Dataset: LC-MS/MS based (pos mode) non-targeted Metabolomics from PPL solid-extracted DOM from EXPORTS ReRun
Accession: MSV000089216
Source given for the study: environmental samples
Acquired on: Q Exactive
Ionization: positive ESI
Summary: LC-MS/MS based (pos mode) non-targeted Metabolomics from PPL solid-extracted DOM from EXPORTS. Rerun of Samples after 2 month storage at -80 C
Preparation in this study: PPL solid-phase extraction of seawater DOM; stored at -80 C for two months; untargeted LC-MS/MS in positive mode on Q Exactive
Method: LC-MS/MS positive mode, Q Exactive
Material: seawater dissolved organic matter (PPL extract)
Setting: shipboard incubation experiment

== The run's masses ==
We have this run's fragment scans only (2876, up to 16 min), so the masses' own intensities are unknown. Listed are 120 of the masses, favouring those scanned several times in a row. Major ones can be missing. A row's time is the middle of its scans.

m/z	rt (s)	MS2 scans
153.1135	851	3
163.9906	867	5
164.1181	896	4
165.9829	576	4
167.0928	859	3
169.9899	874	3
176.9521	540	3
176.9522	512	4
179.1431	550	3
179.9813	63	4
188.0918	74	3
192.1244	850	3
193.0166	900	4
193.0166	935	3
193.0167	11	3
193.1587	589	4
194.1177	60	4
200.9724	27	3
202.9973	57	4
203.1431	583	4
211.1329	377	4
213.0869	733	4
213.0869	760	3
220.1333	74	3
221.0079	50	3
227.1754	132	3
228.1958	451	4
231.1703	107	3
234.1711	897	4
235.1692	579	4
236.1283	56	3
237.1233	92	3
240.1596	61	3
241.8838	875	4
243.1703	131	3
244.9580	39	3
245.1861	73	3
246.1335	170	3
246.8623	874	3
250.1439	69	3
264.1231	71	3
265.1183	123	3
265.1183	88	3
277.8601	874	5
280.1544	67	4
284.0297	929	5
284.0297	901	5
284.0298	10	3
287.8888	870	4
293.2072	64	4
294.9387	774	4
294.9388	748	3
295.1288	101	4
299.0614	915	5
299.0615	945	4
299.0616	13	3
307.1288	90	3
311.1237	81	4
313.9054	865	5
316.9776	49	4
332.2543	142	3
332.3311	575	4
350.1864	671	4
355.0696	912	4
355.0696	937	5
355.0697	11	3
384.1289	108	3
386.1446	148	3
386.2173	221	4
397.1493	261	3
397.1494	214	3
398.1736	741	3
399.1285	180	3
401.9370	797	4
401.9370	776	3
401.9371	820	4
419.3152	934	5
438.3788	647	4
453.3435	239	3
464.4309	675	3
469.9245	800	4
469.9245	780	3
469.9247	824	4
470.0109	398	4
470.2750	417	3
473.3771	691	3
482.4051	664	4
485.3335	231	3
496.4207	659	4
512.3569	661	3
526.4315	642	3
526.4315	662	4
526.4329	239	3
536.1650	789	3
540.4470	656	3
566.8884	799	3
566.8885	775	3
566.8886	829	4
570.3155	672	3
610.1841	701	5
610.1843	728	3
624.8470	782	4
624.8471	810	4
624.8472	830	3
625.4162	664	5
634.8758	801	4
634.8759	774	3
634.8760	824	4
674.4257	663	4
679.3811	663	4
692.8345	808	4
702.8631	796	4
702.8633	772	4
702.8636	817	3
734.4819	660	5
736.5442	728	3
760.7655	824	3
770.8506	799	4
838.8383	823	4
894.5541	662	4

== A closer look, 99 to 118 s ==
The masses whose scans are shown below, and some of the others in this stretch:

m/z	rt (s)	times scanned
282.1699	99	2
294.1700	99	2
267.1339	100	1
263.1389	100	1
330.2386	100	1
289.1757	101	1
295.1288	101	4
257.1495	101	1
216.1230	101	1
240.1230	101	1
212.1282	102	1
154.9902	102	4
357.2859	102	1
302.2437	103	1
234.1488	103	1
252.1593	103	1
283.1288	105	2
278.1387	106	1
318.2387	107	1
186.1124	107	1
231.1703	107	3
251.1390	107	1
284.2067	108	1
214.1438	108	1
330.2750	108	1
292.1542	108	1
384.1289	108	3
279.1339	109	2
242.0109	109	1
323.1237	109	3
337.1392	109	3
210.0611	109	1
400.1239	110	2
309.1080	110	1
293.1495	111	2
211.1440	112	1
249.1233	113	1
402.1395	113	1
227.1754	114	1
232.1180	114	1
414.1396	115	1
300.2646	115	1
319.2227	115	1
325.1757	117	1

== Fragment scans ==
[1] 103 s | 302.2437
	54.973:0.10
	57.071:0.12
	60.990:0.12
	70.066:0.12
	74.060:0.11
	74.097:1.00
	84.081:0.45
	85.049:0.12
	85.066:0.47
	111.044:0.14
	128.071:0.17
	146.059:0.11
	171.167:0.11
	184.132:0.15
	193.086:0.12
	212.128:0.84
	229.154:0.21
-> The ion is C15H32N3O3+. This ion alone may not settle the call. Confidence 0.90.
Annotated peaks:
- 57.071: C4H9+
- 70.066: C4H8N+
- 74.060: C3H8NO+
- 74.097: C4H12N+
- 84.081: C5H10N+
- 85.066: C5H9O+
- 111.044: C6H7O2+
- 128.071: C6H10NO2+
- 229.154: C11H21N2O3+ loss of C4H11N

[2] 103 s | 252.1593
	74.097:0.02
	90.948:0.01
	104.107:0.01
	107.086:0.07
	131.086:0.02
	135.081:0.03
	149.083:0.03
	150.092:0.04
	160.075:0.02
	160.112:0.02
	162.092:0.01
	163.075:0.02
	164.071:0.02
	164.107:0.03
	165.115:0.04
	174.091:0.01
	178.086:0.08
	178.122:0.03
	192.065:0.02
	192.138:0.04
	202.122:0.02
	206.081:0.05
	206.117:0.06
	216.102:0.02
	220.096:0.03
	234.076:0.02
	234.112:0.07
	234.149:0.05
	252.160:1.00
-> The ion is C14H22NO3+. Confidence 0.99.
Annotated peaks:
- 74.097: C4H12N+
- 104.107: C5H14NO+
- 107.086: C8H11+
- 131.086: C10H11+
- 135.081: C9H11O+
- 149.083: C9H11NO+•
- 150.092: C9H12NO+
- 160.112: C11H14N+ loss of C3H8O3
- 162.092: C10H12NO+ loss of C4H10O2
- 163.075: C10H11O2+ loss of C4H11NO
- 164.071: C9H10NO2+ loss of C5H12O
- 164.107: C10H14NO+ loss of C4H8O2
- 165.115: C10H15NO+•
- 178.122: C11H16NO+ loss of C3H6O2
- 192.138: C12H18NO+ loss of C2H4O2
- 202.122: C13H16NO+
- 234.149: C14H20NO2+ loss of H2O
- 252.160: C14H22NO3+ precursor

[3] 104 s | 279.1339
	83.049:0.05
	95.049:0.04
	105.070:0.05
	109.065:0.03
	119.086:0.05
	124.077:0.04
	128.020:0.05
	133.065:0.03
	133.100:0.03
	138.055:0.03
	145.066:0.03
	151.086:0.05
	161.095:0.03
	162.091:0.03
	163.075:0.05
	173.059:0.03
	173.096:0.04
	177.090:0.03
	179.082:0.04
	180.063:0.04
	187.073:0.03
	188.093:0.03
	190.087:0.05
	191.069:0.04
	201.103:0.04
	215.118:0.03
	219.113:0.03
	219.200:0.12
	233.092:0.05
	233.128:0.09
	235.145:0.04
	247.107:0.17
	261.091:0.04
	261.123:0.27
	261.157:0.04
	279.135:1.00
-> Ion formula probably C14H19N2O4+. Confidence 0.60.
Annotated peaks:
- 83.049: C5H7O+
- 95.049: C6H7O+
- 105.070: C8H9+
- 109.065: C7H9O+
- 119.086: C9H11+
- 124.077: C7H10NO+
- 133.065: C9H9O+
- 138.055: C7H8NO2+
- 145.066: C10H9O+
- 151.086: C8H11N2O+
- 162.091: C10H12NO+
- 173.096: C12H13O+
- 179.082: C9H11N2O2+
- 188.093: C8H14NO4+ loss of C6H5N
- 190.087: C11H12NO2+ loss of C3H7NO2
- 201.103: C12H13N2O+ loss of C2H6O3
- 215.118: C13H15N2O+ loss of CH2O2 + H2O
- 219.113: C12H15N2O2+ loss of C2H4O2
- 233.092: C12H13N2O3+ loss of C2H6O
- 235.145: C13H19N2O2+ loss of CO2
- 247.107: C13H15N2O3+ loss of CH4O
- 261.123: C14H17N2O3+ loss of H2O
- 279.135: C14H19N2O4+ precursor

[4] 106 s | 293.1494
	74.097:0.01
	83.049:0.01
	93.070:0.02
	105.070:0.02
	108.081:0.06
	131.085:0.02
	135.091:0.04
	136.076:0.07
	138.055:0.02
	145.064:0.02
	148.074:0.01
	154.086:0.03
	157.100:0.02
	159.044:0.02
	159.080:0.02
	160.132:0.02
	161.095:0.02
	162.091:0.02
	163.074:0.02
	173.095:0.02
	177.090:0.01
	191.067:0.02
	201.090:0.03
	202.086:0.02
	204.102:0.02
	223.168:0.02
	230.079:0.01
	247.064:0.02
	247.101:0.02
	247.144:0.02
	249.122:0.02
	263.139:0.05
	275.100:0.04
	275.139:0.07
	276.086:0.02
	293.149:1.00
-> Likely formula C15H20N2O4 ([M+H]+, ion C15H21N2O4+). Confidence 0.82.
Annotated peaks:
- 74.097: C4H12N+
- 83.049: C5H7O+
- 93.070: C7H9+
- 105.070: C8H9+
- 108.081: C7H10N+
- 131.085: C10H11+
- 135.091: C8H11N2+
- 136.076: C8H10NO+
- 138.055: C7H8NO2+
- 145.064: C10H9O+
- 154.086: C8H12NO2+
- 159.044: C10H7O2+
- 159.080: C11H11O+
- 162.091: C10H12NO+
- 202.086: C12H12NO2+ loss of C3H9NO2
- 204.102: C12H14NO2+ loss of C3H7NO2
- 247.144: C14H19N2O2+ loss of CH2O2
- 263.139: C14H19N2O3+ loss of CH2O
- 275.139: C15H19N2O3+ loss of H2O
- 293.149: C15H21N2O4+ precursor

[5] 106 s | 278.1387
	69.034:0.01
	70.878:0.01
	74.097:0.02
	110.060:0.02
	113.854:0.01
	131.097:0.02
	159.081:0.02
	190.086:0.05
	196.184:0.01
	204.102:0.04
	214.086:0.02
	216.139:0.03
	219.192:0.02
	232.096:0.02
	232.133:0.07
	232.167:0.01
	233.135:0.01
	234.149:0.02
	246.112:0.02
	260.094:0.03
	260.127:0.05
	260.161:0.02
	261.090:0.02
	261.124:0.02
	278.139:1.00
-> Likely formula C15H19NO4 ([M+H]+, ion C15H20NO4+). Confidence 0.72.
Annotated peaks:
- 69.034: C4H5O+
- 74.097: C4H12N+
- 110.060: C6H8NO+
- 159.081: C11H11O+
- 190.086: C11H12NO2+ loss of C4H8O2
- 204.102: C12H14NO2+ loss of C3H6O2
- 216.139: C14H18NO+ loss of CH2O3
- 232.133: C14H18NO2+ loss of CH2O2
- 234.149: C14H20NO2+ loss of CO2
- 246.112: C14H16NO3+ loss of CH4O
- 278.139: C15H20NO4+ precursor

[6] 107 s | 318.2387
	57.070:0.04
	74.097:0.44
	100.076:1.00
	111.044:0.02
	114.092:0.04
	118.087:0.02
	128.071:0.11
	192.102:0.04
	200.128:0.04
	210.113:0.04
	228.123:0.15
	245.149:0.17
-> Likely formula C15H28N2O4 ([M+NH4]+, ion C15H32N3O4+). This scan alone may not settle the call. Confidence 0.80.
Annotated peaks:
- 74.097: C4H12N+
- 100.076: C5H10NO+
- 128.071: C6H10NO2+
- 200.128: C10H18NO3+
- 245.149: C11H21N2O4+ loss of C4H11N

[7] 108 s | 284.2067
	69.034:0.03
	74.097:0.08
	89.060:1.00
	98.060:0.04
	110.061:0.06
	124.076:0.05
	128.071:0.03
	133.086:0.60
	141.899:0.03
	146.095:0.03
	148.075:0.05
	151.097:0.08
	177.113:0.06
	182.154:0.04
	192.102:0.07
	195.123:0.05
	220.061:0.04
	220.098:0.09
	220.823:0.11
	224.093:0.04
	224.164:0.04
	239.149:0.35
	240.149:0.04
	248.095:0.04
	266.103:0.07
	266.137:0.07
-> Likely formula C12H26O6 ([M+NH4]+, ion C12H30NO6+). Confidence 0.81.
Annotated peaks:
- 89.060: C4H9O2+
- 133.086: C6H13O3+
- 151.097: C6H15O4+
- 182.154: C11H20NO+
- 195.123: C8H19O5+ loss of C4H11NO
- 239.149: C10H23O6+ loss of C2H7N

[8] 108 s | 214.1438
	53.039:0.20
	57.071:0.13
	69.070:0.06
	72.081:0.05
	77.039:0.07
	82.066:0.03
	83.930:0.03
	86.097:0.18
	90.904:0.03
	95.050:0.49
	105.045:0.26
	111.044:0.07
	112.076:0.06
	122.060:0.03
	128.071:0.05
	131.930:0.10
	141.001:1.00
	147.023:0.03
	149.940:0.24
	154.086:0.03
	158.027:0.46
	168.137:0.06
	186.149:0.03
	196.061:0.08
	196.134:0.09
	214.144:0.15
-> The ion is C11H20NO3+. Some main peaks are unassigned, so the spectrum may be mixed.

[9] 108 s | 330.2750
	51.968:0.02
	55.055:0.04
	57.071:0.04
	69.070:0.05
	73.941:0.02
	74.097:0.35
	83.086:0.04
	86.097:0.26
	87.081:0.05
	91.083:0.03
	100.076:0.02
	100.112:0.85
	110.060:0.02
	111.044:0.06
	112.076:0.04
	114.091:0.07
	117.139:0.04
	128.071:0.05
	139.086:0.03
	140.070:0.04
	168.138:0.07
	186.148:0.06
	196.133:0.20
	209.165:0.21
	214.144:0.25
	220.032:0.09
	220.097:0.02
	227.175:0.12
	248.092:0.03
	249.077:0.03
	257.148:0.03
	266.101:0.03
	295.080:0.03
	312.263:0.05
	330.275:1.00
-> Likely formula C17H35N3O3 ([M+H]+, ion C17H36N3O3+). Confidence 0.85.
Annotated peaks:
- 55.055: C4H7+
- 57.071: C4H9+
- 69.070: C5H9+
- 74.097: C4H12N+
- 83.086: C6H11+
- 86.097: C5H12N+
- 87.081: C5H11O+
- 100.112: C6H14N+
- 111.044: C6H7O2+
- 112.076: C6H10NO+
- 114.091: C6H12NO+
- 117.139: C6H17N2+
- 128.071: C6H10NO2+
- 140.070: C7H10NO2+
- 168.138: C10H18NO+
- 214.144: C11H20NO3+
- 330.275: C17H36N3O3+ precursor

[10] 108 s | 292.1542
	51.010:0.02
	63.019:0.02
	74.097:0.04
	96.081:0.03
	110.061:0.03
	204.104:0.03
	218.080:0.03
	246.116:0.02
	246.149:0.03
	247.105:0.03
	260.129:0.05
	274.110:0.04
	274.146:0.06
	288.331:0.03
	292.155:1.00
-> The ion is C16H22NO4+.

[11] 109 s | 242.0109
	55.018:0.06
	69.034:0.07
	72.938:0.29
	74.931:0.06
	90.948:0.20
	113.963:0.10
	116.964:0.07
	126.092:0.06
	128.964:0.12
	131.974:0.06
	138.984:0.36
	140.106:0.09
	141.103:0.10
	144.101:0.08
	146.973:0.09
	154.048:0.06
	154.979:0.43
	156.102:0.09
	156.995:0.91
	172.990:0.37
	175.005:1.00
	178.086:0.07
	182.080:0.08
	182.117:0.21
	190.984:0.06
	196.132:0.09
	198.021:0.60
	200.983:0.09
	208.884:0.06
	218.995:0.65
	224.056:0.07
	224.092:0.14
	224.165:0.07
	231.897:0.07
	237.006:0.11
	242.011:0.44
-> Probably not a sample metabolite as such: iron adduct ion, FeC8H12NO4+. Confidence 0.91.

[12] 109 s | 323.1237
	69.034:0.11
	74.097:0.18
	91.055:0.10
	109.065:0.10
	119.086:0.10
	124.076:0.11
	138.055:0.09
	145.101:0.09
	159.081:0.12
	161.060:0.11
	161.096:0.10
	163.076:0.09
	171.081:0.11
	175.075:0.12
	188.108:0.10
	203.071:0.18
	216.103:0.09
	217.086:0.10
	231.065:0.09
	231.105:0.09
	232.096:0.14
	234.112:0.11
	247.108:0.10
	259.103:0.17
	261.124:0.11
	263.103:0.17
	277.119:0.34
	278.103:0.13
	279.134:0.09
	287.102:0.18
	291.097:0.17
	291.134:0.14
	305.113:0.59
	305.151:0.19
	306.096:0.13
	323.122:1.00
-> Mass differences fit H2O to 305.113, CH4O to 291.097, CH2O2 to 277.119, C2H4O2 to 263.103. By mass alone: 159.081 C11H11O+, 145.101 C11H13+, 138.055 C7H8NO2+, 124.076 C7H10NO+, 119.086 C9H11+, 109.065 C7H9O+, 91.055 C7H7+, 74.097 C4H12N+, 69.034 C4H5O+. Often a marker: 91.055 (benzyl or tropylium); isomers are possible. Formula: undetermined. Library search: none.

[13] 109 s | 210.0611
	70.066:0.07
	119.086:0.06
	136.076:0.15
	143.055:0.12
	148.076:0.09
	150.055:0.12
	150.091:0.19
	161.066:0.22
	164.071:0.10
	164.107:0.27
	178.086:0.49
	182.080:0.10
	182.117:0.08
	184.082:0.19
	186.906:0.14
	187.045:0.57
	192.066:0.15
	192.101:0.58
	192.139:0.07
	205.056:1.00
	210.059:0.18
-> Formula: undetermined. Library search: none.

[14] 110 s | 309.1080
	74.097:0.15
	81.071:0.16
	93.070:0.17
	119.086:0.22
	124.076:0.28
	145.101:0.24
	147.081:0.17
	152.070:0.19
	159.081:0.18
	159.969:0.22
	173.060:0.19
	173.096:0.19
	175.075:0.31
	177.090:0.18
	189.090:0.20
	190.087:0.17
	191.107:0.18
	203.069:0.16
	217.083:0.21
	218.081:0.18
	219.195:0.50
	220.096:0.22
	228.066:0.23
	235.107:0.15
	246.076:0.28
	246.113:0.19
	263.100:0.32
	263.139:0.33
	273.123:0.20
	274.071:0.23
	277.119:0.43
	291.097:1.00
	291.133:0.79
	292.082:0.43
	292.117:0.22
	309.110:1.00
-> Ion formula probably C14H17N2O6+.

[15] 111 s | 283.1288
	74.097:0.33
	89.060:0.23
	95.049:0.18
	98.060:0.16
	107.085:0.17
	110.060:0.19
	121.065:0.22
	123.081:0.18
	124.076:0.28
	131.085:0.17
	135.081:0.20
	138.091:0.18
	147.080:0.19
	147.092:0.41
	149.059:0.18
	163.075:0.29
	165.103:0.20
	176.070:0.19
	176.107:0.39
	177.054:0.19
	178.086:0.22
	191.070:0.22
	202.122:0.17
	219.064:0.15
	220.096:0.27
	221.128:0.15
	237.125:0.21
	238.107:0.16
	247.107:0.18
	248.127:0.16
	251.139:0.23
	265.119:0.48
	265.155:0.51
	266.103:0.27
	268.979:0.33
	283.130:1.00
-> The ion is C13H19N2O5+. Confidence 0.98.
Annotated peaks:
- 74.097: C4H12N+
- 89.060: C4H9O2+
- 95.049: C6H7O+
- 98.060: C5H8NO+
- 107.085: C8H11+
- 110.060: C6H8NO+
- 121.065: C8H9O+
- 123.081: C8H11O+
- 124.076: C7H10NO+
- 131.085: C10H11+
- 135.081: C9H11O+
- 138.091: C8H12NO+
- 147.080: C10H11O+
- 147.092: C9H11N2+
- 149.059: C9H9O2+
- 163.075: C10H11O2+
- 165.103: C9H13N2O+
- 176.070: C10H10NO2+
- 176.107: C11H14NO+
- 177.054: C10H9O3+
- 191.070: C11H11O3+ loss of C2H8N2O2
- 237.125: C12H17N2O3+ loss of CH2O2
- 247.107: C13H15N2O3+ loss of 2 H2O
- 265.119: C13H17N2O4+ loss of H2O
- 266.103: C13H16NO5+ loss of NH3
- 283.130: C13H19N2O5+ precursor

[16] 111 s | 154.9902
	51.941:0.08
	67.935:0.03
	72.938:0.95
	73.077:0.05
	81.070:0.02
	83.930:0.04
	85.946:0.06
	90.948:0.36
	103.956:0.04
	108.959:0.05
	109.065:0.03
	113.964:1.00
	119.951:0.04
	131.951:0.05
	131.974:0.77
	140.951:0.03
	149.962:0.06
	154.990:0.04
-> Likely inorganic or metal-containing ion. Confidence 0.80.

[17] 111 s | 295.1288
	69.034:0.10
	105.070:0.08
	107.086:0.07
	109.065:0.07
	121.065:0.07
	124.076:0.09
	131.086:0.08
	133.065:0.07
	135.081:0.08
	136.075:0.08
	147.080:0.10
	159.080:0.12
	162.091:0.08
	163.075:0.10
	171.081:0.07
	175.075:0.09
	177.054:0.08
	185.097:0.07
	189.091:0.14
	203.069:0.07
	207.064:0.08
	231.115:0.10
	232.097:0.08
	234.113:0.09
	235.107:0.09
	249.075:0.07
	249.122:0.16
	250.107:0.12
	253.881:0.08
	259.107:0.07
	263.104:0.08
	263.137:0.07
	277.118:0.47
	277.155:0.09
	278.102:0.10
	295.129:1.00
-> The ion is C14H19N2O5+. Confidence 1.00.
Annotated peaks:
- 69.034: C4H5O+
- 105.070: C8H9+
- 107.086: C8H11+
- 109.065: C7H9O+
- 121.065: C8H9O+
- 124.076: C7H10NO+
- 131.086: C10H11+
- 133.065: C9H9O+
- 135.081: C9H11O+
- 136.075: C8H10NO+
- 147.080: C10H11O+
- 159.080: C11H11O+
- 162.091: C10H12NO+
- 163.075: C10H11O2+
- 171.081: C12H11O+
- 177.054: C10H9O3+
- 185.097: C13H13O+
- 189.091: C12H13O2+
- 232.097: C13H14NO3+ loss of CH5NO2
- 234.113: C13H16NO3+ loss of CH3NO2
- 278.102: C14H16NO5+ loss of NH3
- 295.129: C14H19N2O5+ precursor

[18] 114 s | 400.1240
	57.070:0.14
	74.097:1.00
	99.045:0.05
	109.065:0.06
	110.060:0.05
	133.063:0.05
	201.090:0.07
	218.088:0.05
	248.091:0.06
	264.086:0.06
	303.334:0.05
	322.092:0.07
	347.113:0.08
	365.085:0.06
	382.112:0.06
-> By mass alone: 109.065 C7H9O+, 74.097 C4H12N+, 57.070 C4H9+. Ranked ion formulas (unconfirmed): C14H24N3NaO7P+ 0.25. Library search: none.

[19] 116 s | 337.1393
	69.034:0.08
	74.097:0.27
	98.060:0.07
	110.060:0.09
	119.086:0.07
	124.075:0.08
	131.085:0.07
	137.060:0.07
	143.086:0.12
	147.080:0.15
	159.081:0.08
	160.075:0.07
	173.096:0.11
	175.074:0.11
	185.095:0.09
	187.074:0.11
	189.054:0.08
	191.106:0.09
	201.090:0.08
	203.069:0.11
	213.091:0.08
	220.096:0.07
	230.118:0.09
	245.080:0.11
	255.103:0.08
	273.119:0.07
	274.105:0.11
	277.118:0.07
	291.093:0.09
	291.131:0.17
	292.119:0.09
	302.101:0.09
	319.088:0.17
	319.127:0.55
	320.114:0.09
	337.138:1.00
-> Mass differences fit NH3 to 320.114, CH3NO to 292.119, C2H4O2 to 277.118. By mass alone: 159.081 C11H11O+, 143.086 C11H11+, 137.060 C8H9O2+, 119.086 C9H11+, 110.060 C6H8NO+, 98.060 C5H8NO+, 74.097 C4H12N+, 69.034 C4H5O+. Formula: undetermined. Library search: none.

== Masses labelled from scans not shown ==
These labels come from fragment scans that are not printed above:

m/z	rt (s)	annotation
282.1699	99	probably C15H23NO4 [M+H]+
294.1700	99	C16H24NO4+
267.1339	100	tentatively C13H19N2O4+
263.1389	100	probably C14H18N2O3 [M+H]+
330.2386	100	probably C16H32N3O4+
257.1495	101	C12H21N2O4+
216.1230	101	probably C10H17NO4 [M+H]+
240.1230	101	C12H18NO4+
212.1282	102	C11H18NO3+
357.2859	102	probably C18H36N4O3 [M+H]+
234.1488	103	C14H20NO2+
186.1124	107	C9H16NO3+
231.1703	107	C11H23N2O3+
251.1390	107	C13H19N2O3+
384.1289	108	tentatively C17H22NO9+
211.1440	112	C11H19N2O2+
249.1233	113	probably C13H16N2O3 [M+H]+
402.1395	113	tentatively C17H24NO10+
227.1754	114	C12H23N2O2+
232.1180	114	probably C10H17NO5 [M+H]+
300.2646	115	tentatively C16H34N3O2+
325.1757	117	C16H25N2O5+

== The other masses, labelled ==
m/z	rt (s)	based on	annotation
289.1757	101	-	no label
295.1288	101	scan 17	C14H19N2O5+
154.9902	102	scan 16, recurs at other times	probably an inorganic or metal-containing ion (perhaps background, or a peak's tail)
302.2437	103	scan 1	probably C15H32N3O3+
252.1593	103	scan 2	C14H22NO3+
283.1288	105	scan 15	C13H19N2O5+
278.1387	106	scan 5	probably C15H19NO4 [M+H]+
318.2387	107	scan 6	probably C15H28N2O4 [M+NH4]+
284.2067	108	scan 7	probably C12H26O6 [M+NH4]+, in a PEG-type series, so probably a contaminant
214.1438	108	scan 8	probably C11H20NO3+ (the spectrum may be mixed)
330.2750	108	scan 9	probably C17H35N3O3 [M+H]+
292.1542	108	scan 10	probably C16H22NO4+
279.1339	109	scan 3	tentatively C14H19N2O4+
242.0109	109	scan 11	probably an iron adduct ion
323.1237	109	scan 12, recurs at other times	no label (perhaps background, or a peak's tail)
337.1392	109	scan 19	no label
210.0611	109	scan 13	no label
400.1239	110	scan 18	no label
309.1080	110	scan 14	tentatively C14H17N2O6+
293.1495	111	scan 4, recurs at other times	probably C15H20N2O4 [M+H]+ (perhaps background, or a peak's tail)
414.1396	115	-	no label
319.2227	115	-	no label